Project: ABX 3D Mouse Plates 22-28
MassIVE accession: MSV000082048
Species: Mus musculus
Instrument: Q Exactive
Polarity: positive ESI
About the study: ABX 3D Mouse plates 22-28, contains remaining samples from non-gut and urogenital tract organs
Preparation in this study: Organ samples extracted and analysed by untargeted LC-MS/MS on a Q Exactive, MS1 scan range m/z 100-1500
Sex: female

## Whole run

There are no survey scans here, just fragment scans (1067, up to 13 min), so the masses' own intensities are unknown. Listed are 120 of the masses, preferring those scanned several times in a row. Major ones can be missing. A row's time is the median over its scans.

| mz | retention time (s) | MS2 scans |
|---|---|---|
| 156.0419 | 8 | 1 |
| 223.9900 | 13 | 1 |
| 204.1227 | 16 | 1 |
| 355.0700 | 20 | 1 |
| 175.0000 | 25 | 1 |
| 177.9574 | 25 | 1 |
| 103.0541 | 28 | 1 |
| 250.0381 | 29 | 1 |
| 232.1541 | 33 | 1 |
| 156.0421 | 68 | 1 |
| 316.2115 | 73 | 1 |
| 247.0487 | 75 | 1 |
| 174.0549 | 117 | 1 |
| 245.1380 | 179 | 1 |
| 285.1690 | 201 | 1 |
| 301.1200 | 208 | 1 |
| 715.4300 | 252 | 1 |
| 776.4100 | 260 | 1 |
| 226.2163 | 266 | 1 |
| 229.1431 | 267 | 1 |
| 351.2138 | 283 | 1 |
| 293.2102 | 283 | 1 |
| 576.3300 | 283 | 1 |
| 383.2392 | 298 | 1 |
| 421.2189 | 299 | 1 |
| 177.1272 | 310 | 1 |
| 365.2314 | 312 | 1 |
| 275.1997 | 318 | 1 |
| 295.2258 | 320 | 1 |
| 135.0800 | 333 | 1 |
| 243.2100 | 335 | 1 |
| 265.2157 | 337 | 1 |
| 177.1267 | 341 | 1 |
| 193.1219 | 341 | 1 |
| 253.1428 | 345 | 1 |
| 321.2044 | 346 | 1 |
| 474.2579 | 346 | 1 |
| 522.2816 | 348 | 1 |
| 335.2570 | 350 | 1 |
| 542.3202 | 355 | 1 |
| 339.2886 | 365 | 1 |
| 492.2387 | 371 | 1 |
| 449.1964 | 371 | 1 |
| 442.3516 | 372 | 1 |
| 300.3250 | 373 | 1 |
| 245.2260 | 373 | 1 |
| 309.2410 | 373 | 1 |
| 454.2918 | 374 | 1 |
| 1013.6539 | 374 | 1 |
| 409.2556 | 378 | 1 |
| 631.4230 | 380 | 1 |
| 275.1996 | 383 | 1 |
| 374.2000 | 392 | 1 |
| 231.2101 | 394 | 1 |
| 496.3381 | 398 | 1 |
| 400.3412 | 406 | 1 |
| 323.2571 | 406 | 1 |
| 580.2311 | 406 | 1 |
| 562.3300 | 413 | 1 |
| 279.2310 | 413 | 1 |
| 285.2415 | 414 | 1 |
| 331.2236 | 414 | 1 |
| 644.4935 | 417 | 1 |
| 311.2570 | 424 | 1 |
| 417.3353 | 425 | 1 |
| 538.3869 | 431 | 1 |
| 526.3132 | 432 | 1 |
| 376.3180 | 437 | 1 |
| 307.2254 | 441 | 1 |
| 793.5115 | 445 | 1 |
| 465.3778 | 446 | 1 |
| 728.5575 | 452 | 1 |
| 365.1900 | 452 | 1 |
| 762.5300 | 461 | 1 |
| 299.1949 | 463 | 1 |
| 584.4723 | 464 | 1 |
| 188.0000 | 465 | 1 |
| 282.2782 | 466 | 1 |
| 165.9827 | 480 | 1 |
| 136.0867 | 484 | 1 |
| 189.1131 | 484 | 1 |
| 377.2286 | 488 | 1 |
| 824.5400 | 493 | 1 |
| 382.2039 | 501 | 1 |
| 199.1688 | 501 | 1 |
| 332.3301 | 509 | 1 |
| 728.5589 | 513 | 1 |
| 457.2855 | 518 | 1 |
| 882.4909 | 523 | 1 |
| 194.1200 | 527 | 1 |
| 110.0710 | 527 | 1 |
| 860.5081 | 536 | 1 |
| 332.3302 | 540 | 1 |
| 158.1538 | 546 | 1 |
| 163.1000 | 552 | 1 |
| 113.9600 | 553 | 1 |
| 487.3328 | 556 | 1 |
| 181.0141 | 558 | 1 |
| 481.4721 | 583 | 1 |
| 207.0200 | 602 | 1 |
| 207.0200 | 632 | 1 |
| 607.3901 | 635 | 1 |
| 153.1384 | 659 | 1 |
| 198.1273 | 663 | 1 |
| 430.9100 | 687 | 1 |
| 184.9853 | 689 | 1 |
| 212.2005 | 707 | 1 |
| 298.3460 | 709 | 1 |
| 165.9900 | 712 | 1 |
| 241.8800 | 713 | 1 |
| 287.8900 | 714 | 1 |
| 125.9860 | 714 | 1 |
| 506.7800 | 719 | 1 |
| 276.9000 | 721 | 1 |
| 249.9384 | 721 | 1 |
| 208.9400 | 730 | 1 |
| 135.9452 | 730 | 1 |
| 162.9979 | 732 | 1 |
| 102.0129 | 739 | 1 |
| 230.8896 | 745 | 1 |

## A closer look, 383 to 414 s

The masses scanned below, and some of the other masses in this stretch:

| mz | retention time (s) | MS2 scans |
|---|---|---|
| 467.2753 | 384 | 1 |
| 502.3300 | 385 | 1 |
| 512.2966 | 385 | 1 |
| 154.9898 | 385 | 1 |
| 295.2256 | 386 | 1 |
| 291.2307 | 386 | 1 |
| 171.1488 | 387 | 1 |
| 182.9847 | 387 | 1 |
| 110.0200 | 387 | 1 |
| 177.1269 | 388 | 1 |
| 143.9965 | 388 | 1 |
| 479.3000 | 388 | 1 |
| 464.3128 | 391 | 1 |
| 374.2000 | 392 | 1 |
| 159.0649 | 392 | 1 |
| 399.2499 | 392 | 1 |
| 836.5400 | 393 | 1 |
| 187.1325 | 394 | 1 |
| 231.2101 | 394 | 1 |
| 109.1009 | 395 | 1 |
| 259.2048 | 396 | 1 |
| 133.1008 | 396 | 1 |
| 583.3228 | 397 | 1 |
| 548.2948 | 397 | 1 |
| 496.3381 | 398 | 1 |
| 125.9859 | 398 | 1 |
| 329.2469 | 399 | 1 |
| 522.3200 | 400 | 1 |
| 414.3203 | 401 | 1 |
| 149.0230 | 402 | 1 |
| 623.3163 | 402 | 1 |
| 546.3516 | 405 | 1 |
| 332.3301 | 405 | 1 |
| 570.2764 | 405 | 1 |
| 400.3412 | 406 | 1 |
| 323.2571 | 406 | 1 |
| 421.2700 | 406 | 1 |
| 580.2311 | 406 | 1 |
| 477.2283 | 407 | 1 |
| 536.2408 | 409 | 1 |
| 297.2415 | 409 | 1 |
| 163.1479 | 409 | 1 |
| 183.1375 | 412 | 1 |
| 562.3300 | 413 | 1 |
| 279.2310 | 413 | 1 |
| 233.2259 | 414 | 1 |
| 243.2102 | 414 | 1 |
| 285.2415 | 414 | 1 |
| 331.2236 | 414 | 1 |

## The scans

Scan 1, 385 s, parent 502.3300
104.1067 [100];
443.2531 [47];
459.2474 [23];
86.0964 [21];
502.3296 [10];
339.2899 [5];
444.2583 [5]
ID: Fragments with one fitting formula: 104.1067 C5H14NO+, 86.0964 C5H12N+. No formula scored well. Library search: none.

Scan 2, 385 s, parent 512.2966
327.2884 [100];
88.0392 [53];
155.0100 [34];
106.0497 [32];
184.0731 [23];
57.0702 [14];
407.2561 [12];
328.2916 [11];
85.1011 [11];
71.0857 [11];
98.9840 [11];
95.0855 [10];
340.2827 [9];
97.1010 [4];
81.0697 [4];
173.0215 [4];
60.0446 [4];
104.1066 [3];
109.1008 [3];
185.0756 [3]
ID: A weak lead: LPS 17:0, C23H46NO9P, [M+H]+.

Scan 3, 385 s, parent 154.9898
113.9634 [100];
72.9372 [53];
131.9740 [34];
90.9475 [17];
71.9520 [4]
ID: Likely inorganic or metal-containing ion.

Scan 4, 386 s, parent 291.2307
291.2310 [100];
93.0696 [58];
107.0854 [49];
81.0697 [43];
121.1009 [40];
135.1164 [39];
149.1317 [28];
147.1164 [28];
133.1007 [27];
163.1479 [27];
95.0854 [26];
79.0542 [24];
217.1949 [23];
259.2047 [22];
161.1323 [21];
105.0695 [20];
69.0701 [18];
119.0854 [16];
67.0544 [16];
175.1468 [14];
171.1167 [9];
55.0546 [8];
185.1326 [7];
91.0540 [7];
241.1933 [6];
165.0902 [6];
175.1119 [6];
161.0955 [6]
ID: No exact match. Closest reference: FA 18:3;O ([M+H-H2O]+ 277.2162), shifted by +14.0157 (+CH2). That gives C19H31O2+. Most simply one more CH2 (methylated form or homolog), position undetermined. The link is tentative.

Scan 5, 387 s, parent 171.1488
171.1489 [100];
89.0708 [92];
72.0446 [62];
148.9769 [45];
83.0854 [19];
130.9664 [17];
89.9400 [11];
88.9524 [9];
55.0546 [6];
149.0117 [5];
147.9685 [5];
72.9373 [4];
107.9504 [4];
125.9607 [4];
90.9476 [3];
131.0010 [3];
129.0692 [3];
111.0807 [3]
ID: Tentatively 3-Cyclohexyl-1,1-dimethylurea, CN(C)C(=O)NC1CCCCC1 (C9H18N2O, [M+H]+).
Possible structures for C9H18N2O [M+H]+ (probability):
3-Cyclohexyl-1,1-dimethylurea, CN(C)C(=O)NC1CCCCC1: 57%
other: 43%

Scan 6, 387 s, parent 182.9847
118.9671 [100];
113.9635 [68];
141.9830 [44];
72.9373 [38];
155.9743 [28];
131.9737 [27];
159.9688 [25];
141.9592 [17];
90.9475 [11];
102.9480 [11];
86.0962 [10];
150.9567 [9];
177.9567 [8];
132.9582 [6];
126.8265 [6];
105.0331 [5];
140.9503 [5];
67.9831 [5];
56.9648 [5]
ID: Likely inorganic or metal-containing ion.

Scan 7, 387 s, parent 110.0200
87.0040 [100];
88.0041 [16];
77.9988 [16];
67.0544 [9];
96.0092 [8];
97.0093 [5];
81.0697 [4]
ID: Likely inorganic or metal-containing ion. A better scan would help confirm this.

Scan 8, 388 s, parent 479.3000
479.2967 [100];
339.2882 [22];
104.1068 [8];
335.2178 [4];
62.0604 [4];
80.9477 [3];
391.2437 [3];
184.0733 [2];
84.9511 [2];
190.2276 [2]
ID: Fragments with one fitting formula: 104.1068 C5H14NO+, 62.0604 C2H8NO+. No formula scored well. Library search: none.

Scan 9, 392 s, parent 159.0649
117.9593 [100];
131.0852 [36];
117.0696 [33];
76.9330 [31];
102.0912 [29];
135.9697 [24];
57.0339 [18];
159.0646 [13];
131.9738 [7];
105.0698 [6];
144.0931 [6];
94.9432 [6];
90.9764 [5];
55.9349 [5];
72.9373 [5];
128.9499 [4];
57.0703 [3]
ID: Best ion formula, uncertain: C7H11O4+. A better scan would help confirm this.

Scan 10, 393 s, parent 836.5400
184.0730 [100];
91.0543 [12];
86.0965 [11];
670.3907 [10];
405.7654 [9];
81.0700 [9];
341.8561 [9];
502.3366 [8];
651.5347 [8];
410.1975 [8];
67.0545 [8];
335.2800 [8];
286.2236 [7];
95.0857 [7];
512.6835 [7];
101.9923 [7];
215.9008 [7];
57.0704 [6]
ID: Likely the lipid PS 40:6 (C46H78NO10P, [M+H]+).

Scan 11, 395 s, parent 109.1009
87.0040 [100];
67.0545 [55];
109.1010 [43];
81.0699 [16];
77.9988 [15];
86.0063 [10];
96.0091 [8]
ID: Losses from the precursor: C2H4 to 81.0699, C3H6 to 67.0545. Composition C8H13+; not identified further. A better scan would help confirm this.

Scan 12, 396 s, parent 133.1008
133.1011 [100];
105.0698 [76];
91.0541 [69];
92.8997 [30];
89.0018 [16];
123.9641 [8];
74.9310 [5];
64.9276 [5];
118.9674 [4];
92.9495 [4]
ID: Losses from the precursor: C2H4 to 105.0698, C3H6 to 91.0541. Ion C10H13+, likely [M+H-H2O]+ of C10H14O; structure open. A better scan would help confirm this.
Possible structures for C10H14O [M+H-H2O]+ (probability):
4-tert-Butylphenol, CC(C)(C)c1ccc(O)cc1: 12%
p-Cymen-8-ol, Cc1ccc(C(C)(C)O)cc1: 4%
Cuminyl alcohol, CC(C)c1ccc(CO)cc1: 3%
other: 81%

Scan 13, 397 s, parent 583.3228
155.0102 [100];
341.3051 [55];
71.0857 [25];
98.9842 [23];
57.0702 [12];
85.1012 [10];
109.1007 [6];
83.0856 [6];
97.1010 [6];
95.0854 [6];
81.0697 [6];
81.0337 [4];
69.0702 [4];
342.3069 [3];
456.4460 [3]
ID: Likely the lipid LPI 18:0 (C27H53O12P, [M+H-H2O]+).

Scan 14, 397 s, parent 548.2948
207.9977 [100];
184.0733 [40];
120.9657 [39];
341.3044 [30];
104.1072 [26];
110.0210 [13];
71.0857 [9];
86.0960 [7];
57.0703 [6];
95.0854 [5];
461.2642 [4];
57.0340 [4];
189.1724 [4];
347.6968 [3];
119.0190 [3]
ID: Likely the lipid LPS 18:0 (C24H48NO9P, [M+Na]+).

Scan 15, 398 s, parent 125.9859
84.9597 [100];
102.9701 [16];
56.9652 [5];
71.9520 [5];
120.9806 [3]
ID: Reads as calcium adduct ion (CaC3H4NO2+).

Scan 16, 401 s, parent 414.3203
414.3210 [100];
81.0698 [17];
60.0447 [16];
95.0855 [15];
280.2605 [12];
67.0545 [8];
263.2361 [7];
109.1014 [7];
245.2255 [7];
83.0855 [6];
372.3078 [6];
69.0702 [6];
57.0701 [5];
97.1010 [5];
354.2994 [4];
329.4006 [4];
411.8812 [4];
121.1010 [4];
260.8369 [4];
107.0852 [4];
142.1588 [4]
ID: Composition C23H44NO5+; not identified further.

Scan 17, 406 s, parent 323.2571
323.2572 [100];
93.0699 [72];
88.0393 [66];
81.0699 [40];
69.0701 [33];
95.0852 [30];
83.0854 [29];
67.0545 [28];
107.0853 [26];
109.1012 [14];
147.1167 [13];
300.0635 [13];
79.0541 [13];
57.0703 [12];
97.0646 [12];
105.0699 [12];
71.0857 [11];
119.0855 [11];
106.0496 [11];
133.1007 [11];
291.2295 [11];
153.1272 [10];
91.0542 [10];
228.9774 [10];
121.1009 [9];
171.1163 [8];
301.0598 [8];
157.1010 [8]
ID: Composition C20H35O3+; not identified further.

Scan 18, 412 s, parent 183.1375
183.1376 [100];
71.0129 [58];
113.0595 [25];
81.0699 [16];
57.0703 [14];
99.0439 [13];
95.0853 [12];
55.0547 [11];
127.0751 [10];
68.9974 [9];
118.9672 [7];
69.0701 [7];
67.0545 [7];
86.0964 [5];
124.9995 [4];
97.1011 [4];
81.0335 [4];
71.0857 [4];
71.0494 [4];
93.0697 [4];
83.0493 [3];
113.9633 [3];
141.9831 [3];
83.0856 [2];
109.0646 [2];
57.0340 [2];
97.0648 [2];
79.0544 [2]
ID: Ion C11H19O2+, likely [M+H]+ of C11H18O2; structure open.
Possible structures for C11H18O2 [M+H]+ (probability):
2-hexyl-2,3-dihydropyran-4-one, CCCCCCC1CC(=O)C=CO1: 18%
4-hexyl-3-hydroxycyclopent-2-en-1-one, CCCCCCC1CC(=O)C=C1O: 4%
3-methyl-2-pentyl-2,3-dihydropyran-4-one, CCCCCC1OC=CC(=O)C1C: 4%
2-methyl-2-pentyl-3H-pyran-4-one, CCCCCC1(C)CC(=O)C=CO1: 4%
other: 70%

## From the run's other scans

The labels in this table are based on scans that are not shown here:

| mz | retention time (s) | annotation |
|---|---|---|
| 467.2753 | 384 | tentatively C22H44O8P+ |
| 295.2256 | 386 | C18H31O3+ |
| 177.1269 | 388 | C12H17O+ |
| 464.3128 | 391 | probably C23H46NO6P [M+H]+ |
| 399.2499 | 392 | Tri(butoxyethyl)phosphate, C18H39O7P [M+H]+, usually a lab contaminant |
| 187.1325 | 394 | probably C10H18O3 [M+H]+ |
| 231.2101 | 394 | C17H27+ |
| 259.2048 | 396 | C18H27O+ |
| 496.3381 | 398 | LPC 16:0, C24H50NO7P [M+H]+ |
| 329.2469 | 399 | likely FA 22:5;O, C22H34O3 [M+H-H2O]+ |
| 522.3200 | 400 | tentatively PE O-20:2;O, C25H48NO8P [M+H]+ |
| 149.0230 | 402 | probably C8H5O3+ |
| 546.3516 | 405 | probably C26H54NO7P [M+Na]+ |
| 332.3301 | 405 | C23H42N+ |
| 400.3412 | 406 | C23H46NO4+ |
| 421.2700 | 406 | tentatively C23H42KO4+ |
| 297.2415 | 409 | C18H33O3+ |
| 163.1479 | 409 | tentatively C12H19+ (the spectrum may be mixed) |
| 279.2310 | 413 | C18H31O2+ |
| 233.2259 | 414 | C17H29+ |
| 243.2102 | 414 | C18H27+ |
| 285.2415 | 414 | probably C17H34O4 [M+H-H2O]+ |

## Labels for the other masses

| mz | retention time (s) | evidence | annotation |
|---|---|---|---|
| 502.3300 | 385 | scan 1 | unknown |
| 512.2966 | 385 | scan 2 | tentatively LPS 17:0, C23H46NO9P [M+H]+ |
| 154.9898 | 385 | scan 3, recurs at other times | probably an inorganic or metal-containing ion (perhaps background, or a peak's tail) |
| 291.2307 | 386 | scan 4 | C19H31O2+ |
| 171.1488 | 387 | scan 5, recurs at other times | tentatively 3-Cyclohexyl-1,1-dimethylurea, C9H18N2O [M+H]+ (perhaps background, or a peak's tail) |
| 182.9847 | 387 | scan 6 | probably an inorganic or metal-containing ion |
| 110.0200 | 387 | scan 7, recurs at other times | probably an inorganic or metal-containing ion (perhaps background, or a peak's tail) |
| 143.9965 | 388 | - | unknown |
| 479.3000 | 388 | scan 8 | unknown |
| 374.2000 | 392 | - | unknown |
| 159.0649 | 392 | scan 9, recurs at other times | tentatively C7H11O4+ (perhaps background, or a peak's tail) |
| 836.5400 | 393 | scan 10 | likely PS 40:6, C46H78NO10P [M+H]+ |
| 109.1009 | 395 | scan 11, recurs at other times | probably C8H13+ (perhaps background, or a peak's tail) |
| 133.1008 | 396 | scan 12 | probably C10H14O [M+H-H2O]+ |
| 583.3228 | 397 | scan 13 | likely LPI 18:0, C27H53O12P [M+H-H2O]+ |
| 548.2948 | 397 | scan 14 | likely LPS 18:0, C24H48NO9P [M+Na]+ |
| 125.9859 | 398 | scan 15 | probably a calcium adduct ion |
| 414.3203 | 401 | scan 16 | C23H44NO5+ |
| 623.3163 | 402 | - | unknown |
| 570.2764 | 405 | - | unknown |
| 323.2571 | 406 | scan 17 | C20H35O3+ |
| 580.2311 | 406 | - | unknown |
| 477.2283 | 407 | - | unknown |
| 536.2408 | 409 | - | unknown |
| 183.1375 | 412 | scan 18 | probably C11H18O2 [M+H]+ |
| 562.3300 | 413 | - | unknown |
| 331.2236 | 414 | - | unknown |